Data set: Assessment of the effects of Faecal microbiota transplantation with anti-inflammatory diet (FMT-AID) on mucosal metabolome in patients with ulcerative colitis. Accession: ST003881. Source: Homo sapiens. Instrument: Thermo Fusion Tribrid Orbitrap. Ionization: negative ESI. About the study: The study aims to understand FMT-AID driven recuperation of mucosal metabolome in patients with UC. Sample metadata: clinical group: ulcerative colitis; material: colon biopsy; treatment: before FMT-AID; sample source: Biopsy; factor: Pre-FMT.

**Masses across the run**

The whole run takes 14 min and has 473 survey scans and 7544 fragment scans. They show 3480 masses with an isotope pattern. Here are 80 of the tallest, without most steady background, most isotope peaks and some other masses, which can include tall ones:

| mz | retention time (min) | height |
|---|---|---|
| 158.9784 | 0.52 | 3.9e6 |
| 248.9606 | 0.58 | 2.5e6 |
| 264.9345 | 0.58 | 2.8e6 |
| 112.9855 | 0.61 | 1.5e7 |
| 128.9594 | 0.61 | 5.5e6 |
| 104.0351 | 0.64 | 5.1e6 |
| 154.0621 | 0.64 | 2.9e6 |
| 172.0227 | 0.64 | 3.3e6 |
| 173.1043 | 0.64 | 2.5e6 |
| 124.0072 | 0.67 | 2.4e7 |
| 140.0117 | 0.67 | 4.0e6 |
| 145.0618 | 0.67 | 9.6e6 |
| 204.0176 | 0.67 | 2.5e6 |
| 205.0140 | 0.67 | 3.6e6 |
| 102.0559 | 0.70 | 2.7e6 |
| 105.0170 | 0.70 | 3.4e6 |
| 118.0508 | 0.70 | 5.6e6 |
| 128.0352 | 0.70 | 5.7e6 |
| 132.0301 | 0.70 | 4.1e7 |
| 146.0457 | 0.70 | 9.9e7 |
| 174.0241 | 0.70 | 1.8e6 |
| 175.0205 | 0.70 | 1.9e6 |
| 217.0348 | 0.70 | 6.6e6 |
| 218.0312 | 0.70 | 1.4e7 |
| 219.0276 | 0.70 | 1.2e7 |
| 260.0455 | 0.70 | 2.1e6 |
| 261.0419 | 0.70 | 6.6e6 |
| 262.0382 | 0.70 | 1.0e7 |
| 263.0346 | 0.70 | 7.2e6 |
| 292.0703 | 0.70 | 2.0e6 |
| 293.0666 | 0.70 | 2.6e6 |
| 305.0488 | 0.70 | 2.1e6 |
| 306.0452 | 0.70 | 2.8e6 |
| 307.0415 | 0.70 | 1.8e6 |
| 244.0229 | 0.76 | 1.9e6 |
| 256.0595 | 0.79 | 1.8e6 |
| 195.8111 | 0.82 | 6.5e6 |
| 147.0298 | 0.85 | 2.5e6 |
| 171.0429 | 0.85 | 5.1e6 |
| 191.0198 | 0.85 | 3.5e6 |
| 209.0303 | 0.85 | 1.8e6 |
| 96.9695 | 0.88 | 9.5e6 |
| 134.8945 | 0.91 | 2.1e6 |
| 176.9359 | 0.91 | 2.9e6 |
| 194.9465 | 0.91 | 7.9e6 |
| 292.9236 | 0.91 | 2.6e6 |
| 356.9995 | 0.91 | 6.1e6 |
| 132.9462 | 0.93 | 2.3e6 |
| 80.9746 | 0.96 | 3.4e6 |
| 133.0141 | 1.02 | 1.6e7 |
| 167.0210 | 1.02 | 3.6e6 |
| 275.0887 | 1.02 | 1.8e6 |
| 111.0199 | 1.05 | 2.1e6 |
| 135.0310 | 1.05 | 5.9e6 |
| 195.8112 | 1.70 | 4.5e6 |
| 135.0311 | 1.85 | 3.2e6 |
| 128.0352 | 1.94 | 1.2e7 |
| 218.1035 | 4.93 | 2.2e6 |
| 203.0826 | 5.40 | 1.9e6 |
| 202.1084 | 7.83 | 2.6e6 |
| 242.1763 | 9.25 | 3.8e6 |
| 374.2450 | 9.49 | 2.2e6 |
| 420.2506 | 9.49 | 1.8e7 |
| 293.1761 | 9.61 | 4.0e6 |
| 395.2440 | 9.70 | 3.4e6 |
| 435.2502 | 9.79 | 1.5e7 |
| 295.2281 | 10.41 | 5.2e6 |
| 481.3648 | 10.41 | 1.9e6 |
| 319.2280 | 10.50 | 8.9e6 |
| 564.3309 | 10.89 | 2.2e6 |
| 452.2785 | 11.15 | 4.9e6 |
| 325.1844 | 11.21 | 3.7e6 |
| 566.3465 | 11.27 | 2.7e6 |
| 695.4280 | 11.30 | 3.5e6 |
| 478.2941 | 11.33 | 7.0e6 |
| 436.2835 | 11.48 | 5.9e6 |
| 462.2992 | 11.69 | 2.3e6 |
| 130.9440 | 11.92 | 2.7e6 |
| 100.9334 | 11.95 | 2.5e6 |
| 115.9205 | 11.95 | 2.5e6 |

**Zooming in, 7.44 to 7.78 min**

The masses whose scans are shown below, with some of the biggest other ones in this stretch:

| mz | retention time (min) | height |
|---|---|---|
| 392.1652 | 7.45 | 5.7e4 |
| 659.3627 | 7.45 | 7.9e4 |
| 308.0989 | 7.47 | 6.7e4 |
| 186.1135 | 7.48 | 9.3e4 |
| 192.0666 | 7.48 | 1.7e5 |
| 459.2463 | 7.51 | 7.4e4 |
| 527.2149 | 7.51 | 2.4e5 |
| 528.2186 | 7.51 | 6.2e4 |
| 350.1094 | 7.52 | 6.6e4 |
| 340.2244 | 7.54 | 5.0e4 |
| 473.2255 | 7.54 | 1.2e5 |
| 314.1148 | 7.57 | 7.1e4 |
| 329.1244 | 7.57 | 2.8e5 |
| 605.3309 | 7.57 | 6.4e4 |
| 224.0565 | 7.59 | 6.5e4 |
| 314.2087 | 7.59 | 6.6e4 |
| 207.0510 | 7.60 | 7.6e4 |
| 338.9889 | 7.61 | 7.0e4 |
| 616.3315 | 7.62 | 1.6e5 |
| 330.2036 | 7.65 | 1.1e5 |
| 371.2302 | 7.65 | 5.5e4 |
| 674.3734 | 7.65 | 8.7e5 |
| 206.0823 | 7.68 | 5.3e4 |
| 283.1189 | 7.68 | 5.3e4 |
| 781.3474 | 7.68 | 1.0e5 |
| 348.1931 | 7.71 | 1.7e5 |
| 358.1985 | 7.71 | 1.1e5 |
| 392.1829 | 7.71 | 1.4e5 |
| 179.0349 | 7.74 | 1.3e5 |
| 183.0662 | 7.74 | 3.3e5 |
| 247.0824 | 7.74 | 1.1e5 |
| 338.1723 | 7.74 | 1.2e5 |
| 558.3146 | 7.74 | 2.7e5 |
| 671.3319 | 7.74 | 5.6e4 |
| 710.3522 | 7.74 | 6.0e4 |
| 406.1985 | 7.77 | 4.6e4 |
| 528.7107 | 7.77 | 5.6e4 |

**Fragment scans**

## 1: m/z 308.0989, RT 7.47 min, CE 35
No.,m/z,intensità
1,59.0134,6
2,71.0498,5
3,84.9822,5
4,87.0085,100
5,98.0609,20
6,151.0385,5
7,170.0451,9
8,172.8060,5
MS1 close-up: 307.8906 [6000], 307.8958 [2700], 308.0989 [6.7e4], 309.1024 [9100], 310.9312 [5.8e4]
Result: Neutral formula C11H19NO9 ([M-H]-); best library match N-acetylneuraminate, SMILES C(O)(C(O)CO)C1OC(O)(C(=O)O)CC(O)C1NC(C)=O. Could also be Aceneuramic acid (CC(=O)NC(C(O)CC(=O)C(=O)O)C(O)C(O)C(O)CO).
Fragment ions: 59.0134: C2H3O2- | 71.0498: C4H7O- | 87.0085: C3H3O3- | 98.0609: C5H8NO- | 170.0451: C7H8NO4-

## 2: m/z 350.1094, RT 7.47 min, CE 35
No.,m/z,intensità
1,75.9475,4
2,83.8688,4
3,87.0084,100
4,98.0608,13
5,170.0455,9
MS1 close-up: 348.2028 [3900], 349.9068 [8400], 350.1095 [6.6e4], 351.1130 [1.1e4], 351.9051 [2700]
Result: Likely formula C13H21NO10 ([M-H]-, ion C13H20NO10-). Estimated probability 0.95.
Candidates for C13H21NO10 [M-H]-, with the chance of each: N-Acetyl-9-O-acetylneuraminic acid, CC(=O)NC1C(O)CC(O)(C(=O)O)OC1C(O)C(O)COC(C)=O: 0.47 | 7-O-Acetyl-N-acetylneuraminic acid, CC(=O)NC1C(O)CC(O)(C(=O)O)OC1C(OC(C)=O)C(O)CO: 0.10 | CC(=O)NC(C(O)CC(=O)C(=O)O)C(O)C(O)C(O)COC(C)=O: 0.05 | CC(=O)NC1C(O)CC(O)(C(=O)O)OC1C(O)C(CO)OC(C)=O: 0.04 | CC(=O)NC1C(OC(C)=O)CC(O)(C(=O)O)OC1C(O)C(O)CO: 0.03 | something else: 0.31
Fragment ions: 87.0084: C3H3O3- | 98.0608: C5H8NO- | 170.0455: C7H8NO4-

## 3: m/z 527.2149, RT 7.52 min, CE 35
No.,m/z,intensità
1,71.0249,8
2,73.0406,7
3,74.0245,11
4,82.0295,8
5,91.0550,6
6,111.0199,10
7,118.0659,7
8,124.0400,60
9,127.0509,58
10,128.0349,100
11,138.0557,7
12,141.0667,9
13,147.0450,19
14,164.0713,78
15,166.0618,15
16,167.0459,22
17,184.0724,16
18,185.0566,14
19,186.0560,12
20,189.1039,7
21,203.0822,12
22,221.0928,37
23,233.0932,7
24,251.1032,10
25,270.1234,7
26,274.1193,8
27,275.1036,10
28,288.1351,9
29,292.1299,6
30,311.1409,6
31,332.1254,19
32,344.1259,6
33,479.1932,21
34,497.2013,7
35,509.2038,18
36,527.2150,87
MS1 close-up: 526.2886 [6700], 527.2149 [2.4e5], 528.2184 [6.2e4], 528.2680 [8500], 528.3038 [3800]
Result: Likely formula C26H32N4O8 ([M-H]-, ion C26H31N4O8-). Estimated probability 1.00.
Candidates for C26H32N4O8 [M-H]-, with the chance of each: NC(Cc1ccccc1)C(=O)NC(CCC(=O)O)C(=O)NC(CO)C(=O)NC(Cc1ccccc1)C(=O)O (in silico): 0.18 | something else: 0.82
Fragment ions: 71.0249: C2H3N2O- | 73.0406: C2H5N2O- | 74.0245: C2H4NO2- | 82.0295: C4H4NO- | 91.0550: C7H7- | 111.0199: C4H3N2O2- | 118.0659: C8H8N- | 124.0400: C6H6NO2- | 127.0509: C5H7N2O2- | 128.0349: C5H6NO3- | 138.0557: C7H8NO2- | 141.0667: C6H9N2O2- | 147.0450: C9H7O2- | 164.0713: C9H10NO2- | 166.0618: C7H8N3O2- | 167.0459: C7H7N2O3- | 184.0724: C7H10N3O3- | 185.0566: C7H9N2O4- | 186.0560: C11H8NO2- | 189.1039: C11H13N2O- | 203.0822: C11H11N2O2- | 221.0928: C11H13N2O3- | 233.0932: C12H13N2O3- | 251.1032: C12H15N2O4- | 270.1234: C15H16N3O2- | 274.1193: C14H16N3O3- | 275.1036: C14H15N2O4- | 288.1351: C15H18N3O3- | 292.1299: C14H18N3O4- | 332.1254: C16H18N3O5- | 479.1932: C25H27N4O6- loss of CH4O2 | 509.2038: C26H29N4O7- loss of H2O | 527.2150: C26H31N4O8- precursor

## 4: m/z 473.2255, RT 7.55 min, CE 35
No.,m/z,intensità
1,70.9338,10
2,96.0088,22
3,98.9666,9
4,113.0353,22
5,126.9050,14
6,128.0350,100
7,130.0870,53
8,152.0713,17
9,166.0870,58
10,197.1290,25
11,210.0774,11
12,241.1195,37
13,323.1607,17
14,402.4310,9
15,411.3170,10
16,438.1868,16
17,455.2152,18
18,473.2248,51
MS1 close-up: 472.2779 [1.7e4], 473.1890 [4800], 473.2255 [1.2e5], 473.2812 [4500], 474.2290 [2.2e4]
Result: Likely formula C20H34N4O9 ([M-H]-, ion C20H33N4O9-). Estimated probability 0.87.
Fragment ions: 96.0088: C4H2NO2- | 113.0353: C4H5N2O2- | 128.0350: C5H6NO3- | 130.0870: C6H12NO2- | 152.0713: C8H10NO2- | 166.0870: C9H12NO2- | 197.1290: C10H17N2O2- | 210.0774: C10H12NO4- | 241.1195: C11H17N2O4- | 323.1607: C16H23N2O5- | 438.1868: C20H28N3O8- loss of H2O + NH3 | 473.2248: C20H33N4O9- precursor

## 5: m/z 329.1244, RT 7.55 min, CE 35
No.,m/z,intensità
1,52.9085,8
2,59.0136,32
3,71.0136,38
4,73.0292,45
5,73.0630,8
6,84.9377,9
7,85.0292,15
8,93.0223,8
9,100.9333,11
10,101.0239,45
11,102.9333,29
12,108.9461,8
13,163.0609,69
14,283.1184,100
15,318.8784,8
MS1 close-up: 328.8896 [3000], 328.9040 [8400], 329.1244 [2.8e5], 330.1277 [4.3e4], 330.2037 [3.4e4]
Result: Composition C15H21O8-; not identified further. Estimated probability 1.00.
Fragment ions: 59.0136: C2H3O2- | 71.0136: C3H3O2- | 73.0292: C3H5O2- | 85.0292: C4H5O2- | 101.0239: C4H5O3- | 163.0609: C6H11O5- | 283.1184: C14H19O6- loss of CH2O2

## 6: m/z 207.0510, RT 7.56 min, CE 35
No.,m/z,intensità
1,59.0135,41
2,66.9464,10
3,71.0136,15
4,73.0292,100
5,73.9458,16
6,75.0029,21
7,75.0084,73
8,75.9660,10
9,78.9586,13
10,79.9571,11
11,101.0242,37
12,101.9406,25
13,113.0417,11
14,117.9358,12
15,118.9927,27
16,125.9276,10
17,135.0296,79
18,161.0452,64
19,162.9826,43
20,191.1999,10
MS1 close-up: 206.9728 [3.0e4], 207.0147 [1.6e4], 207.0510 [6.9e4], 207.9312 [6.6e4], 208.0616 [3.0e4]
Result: Composition C7H11O7-; not identified further. Estimated probability 0.99.
Fragment ions: 59.0135: C2H3O2- | 71.0136: C3H3O2- | 73.0292: C3H5O2- | 75.0084: C2H3O3- | 101.0242: C4H5O3- | 135.0296: C4H7O5- loss of C3H4O2 | 161.0452: C6H9O5- loss of CH2O2

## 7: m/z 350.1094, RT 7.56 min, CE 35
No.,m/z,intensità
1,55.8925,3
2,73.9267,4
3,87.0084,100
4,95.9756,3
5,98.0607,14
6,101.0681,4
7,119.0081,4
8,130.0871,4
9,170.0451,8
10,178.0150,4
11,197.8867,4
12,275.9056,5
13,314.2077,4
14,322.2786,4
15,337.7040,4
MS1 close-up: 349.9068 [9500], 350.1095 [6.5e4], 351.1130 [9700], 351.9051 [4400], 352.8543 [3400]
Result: Likely formula C13H21NO10 ([M-H]-, ion C13H20NO10-). Estimated probability 0.91.
Candidates for C13H21NO10 [M-H]-, with the chance of each: N-Acetyl-9-O-acetylneuraminic acid, CC(=O)NC1C(O)CC(O)(C(=O)O)OC1C(O)C(O)COC(C)=O: 0.49 | 7-O-Acetyl-N-acetylneuraminic acid, CC(=O)NC1C(O)CC(O)(C(=O)O)OC1C(OC(C)=O)C(O)CO: 0.14 | CC(=O)NC1C(O)CC(O)(C(=O)O)OC1C(O)C(CO)OC(C)=O: 0.05 | CC(=O)NC1C(OC(C)=O)CC(O)(C(=O)O)OC1C(O)C(O)CO: 0.04 | something else: 0.28
Fragment ions: 87.0084: C3H3O3- | 98.0607: C5H8NO- | 130.0871: C6H12NO2- | 170.0451: C7H8NO4-

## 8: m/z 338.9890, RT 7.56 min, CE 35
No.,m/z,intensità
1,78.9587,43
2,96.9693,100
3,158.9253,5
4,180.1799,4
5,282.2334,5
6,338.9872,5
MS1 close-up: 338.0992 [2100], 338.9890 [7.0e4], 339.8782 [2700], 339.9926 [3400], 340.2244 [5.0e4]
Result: Likely formula C6H14O12P2 ([M-H]-, ion C6H13O12P2-). Estimated probability 0.98. Class: Organooxygen compounds.
Fragment ions: 78.9587: O3P- | 96.9693: H2O4P- | 338.9872: C6H13O12P2- precursor

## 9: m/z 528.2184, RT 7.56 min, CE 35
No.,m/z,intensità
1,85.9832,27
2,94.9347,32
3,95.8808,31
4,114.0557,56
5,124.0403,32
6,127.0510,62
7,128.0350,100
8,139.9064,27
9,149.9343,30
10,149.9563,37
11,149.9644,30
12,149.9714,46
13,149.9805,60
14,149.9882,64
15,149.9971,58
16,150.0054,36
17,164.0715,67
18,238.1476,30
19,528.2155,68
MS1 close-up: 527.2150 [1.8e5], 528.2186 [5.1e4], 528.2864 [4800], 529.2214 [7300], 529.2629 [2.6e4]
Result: Tentative composition C26H31N4O8-. The selected precursor is its M+1 isotope peak.

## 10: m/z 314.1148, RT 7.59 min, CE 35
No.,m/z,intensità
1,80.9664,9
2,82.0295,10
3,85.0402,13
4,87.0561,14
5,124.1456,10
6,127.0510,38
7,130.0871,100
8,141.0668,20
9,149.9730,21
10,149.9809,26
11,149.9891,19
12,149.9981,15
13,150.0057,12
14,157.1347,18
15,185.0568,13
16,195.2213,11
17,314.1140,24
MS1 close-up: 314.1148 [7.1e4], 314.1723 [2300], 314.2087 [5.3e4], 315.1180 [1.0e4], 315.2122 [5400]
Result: Ranked ion formulas (unconfirmed): C16H16N3O4-, score 0.74. Top candidate: [M-H]- of C16H17N3O4. If C16H16N3O4-: fragments: 185.0568 C7H9N2O4-, 141.0668 C6H9N2O2-, 127.0510 C5H7N2O2-, 87.0561 C3H7N2O-, 85.0402 C3H5N2O-, 82.0295 C4H4NO-. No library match.

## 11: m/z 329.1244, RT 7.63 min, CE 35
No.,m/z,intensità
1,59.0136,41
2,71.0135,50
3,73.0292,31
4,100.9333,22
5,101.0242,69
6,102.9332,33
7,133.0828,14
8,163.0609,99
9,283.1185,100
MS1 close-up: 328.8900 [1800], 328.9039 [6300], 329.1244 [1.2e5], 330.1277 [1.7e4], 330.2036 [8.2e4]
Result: Composition C15H21O8-; not identified further. Estimated probability 1.00.
Fragment ions: 59.0136: C2H3O2- | 71.0135: C3H3O2- | 73.0292: C3H5O2- | 101.0242: C4H5O3- | 163.0609: C6H11O5- | 283.1185: C14H19O6- loss of CH2O2

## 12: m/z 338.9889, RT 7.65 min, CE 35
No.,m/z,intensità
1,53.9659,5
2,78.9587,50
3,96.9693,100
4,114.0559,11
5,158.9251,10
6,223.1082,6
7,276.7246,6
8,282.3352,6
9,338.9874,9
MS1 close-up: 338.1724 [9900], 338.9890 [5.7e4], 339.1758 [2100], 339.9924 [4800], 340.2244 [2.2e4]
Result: Likely formula C6H14O12P2 ([M-H]-, ion C6H13O12P2-). Estimated probability 0.96.
Fragment ions: 78.9587: O3P- | 96.9693: H2O4P- | 338.9874: C6H13O12P2- precursor

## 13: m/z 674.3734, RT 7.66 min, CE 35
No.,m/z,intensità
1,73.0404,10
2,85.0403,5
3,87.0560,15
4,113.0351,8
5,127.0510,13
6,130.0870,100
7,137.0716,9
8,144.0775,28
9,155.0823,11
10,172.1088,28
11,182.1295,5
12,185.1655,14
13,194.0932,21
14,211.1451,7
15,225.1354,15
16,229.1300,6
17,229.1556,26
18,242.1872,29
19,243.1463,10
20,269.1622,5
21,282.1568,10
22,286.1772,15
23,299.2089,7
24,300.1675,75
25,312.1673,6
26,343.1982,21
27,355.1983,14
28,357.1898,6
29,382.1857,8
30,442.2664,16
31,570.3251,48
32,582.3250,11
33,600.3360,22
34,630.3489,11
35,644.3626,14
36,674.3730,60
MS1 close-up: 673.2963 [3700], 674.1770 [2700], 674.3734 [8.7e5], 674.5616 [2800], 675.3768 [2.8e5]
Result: Composition C29H52N7O11-; not identified further. Estimated probability 0.96.
Fragment ions: 73.0404: C2H5N2O- | 85.0403: C3H5N2O- | 87.0560: C3H7N2O- | 113.0351: C4H5N2O2- | 127.0510: C5H7N2O2- | 130.0870: C6H12NO2- | 137.0716: C7H9N2O- | 144.0775: C5H10N3O2- | 155.0823: C7H11N2O2- | 172.1088: C7H14N3O2- | 182.1295: C9H16N3O- | 185.1655: C10H21N2O- | 194.0932: C9H12N3O2- | 211.1451: C11H19N2O2- | 225.1354: C10H17N4O2- | 229.1300: C9H17N4O3- | 229.1556: C11H21N2O3- | 242.1872: C12H24N3O2- | 243.1463: C10H19N4O3- | 269.1622: C12H21N4O3- | 282.1568: C12H20N5O3- | 299.2089: C14H27N4O3- | 300.1675: C12H22N5O4- | 312.1673: C13H22N5O4- | 343.1982: C15H27N4O5- | 355.1983: C16H27N4O5- | 382.1857: C19H28NO7- | 442.2664: C20H36N5O6- | 570.3251: C25H44N7O8- | 582.3250: C26H44N7O8- loss of C3H8O3 | 600.3360: C26H46N7O9- loss of C3H6O2 | 644.3626: C28H50N7O10- loss of CH2O | 674.3730: C29H52N7O11- precursor

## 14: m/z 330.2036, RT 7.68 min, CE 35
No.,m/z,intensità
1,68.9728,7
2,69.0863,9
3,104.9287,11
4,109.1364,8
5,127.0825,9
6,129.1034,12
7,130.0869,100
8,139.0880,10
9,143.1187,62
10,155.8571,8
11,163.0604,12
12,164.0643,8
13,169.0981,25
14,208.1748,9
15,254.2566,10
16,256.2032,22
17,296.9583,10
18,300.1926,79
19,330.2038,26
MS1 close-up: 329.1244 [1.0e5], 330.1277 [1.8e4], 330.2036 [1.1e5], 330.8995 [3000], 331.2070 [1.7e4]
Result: Composition C15H28N3O5-; not identified further. Estimated probability 0.99.
Candidates for C15H29N3O5 [M-H]-, with the chance of each: Ile-Ser-Ile, CCC(C)C(N)C(=O)NC(CO)C(=O)NC(C(=O)O)C(C)CC: 0.13 | Ser-Leu-Leu, CC(C)CC(NC(=O)C(CC(C)C)NC(=O)C(N)CO)C(=O)O: 0.07 | Leu-Ser-Leu, CC(C)CC(N)C(=O)NC(CO)C(=O)NC(CC(C)C)C(=O)O: 0.05 | Ile-Ser-Leu, CCC(C)C(N)C(=O)NC(CO)C(=O)NC(CC(C)C)C(=O)O: 0.05 | Ser-Leu-Ile, CCC(C)C(NC(=O)C(CC(C)C)NC(=O)C(N)CO)C(=O)O: 0.04 | something else: 0.66
Fragment ions: 129.1034: C6H13N2O- | 130.0869: C6H12NO2- | 139.0880: C7H11N2O- | 143.1187: C7H15N2O- | 163.0604: C6H11O5- | 169.0981: C8H13N2O2- | 256.2032: C13H26N3O2- loss of C2H2O3 | 300.1926: C14H26N3O4- loss of CH2O | 330.2038: C15H28N3O5- precursor

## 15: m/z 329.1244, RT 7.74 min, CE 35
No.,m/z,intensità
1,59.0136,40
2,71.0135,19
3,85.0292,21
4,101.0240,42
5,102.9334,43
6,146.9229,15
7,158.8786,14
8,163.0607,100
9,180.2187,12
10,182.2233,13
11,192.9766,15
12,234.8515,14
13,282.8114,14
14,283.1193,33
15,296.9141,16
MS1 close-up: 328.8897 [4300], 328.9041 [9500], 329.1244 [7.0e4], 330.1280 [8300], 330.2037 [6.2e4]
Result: Composition C15H21O8-; not identified further. Estimated probability 1.00.
Fragment ions: 59.0136: C2H3O2- | 71.0135: C3H3O2- | 85.0292: C4H5O2- | 101.0240: C4H5O3- | 163.0607: C6H11O5-

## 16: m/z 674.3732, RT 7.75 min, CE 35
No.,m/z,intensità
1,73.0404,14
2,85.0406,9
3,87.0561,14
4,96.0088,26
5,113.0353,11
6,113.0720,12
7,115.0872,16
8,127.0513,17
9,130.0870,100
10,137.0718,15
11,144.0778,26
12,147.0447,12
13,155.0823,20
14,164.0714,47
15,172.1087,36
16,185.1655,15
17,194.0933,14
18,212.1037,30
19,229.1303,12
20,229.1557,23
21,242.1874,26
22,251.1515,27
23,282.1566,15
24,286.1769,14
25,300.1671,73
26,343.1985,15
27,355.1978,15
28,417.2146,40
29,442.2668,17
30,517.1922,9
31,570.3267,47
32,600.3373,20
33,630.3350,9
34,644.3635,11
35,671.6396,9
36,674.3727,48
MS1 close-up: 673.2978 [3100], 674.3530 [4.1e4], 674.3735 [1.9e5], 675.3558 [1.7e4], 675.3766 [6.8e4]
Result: Composition C29H52N7O11-; not identified further. Estimated probability 0.96. Class: Polypeptides.
Fragment ions: 73.0404: C2H5N2O- | 85.0406: C3H5N2O- | 87.0561: C3H7N2O- | 96.0088: C4H2NO2- | 113.0353: C4H5N2O2- | 113.0720: C5H9N2O- | 115.0872: C5H11N2O- | 127.0513: C5H7N2O2- | 130.0870: C6H12NO2- | 137.0718: C7H9N2O- | 144.0778: C5H10N3O2- | 147.0447: C9H7O2- | 155.0823: C7H11N2O2- | 164.0714: C9H10NO2- | 172.1087: C7H14N3O2- | 185.1655: C10H21N2O- | 194.0933: C9H12N3O2- | 212.1037: C9H14N3O3- | 229.1303: C9H17N4O3- | 229.1557: C11H21N2O3- | 242.1874: C12H24N3O2- | 251.1515: C12H19N4O2- | 282.1566: C12H20N5O3- | 286.1769: C13H24N3O4- | 300.1671: C12H22N5O4- | 343.1985: C15H27N4O5- | 355.1978: C16H27N4O5- | 417.2146: C23H31NO6-• | 442.2668: C20H36N5O6- | 570.3267: C27H46N4O9-• | 600.3373: C28H48N4O10-• | 630.3350: C28H48N5O11- loss of CH4N2 | 674.3727: C29H52N7O11- precursor

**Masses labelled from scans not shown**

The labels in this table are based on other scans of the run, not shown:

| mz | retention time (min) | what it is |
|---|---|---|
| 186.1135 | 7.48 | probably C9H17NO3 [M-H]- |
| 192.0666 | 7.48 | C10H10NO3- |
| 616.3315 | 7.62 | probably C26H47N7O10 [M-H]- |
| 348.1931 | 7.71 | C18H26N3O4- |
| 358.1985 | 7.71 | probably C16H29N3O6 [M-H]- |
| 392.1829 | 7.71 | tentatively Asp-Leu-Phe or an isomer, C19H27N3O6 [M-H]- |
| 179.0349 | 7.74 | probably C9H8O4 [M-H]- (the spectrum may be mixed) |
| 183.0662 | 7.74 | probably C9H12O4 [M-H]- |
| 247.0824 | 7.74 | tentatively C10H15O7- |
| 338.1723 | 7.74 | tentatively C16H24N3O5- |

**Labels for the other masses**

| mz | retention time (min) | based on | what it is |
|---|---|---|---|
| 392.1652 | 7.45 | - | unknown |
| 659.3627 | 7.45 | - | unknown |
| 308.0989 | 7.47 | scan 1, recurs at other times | putatively N-acetylneuraminate or an isomer, C11H19NO9 [M-H]- (perhaps background, or a peak's tail) |
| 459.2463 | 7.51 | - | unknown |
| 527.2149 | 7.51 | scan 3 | probably C26H32N4O8 [M-H]- |
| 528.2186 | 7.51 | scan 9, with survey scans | probably an isotope peak of 527.2149 |
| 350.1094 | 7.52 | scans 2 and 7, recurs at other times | probably C13H21NO10 [M-H]- (perhaps background, or a peak's tail) |
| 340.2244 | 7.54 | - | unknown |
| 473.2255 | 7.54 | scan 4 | probably C20H34N4O9 [M-H]- |
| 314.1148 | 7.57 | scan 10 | unknown |
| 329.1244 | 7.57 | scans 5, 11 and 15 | C15H21O8- |
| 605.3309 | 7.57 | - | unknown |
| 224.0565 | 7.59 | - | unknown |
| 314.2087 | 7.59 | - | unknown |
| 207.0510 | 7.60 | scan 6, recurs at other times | C7H11O7- (perhaps background, or a peak's tail) |
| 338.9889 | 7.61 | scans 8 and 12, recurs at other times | probably C6H14O12P2 [M-H]- (perhaps background, or a peak's tail) |
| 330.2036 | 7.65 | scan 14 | C15H28N3O5- |
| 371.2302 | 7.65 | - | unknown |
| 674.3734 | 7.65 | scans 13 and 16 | C29H52N7O11- |
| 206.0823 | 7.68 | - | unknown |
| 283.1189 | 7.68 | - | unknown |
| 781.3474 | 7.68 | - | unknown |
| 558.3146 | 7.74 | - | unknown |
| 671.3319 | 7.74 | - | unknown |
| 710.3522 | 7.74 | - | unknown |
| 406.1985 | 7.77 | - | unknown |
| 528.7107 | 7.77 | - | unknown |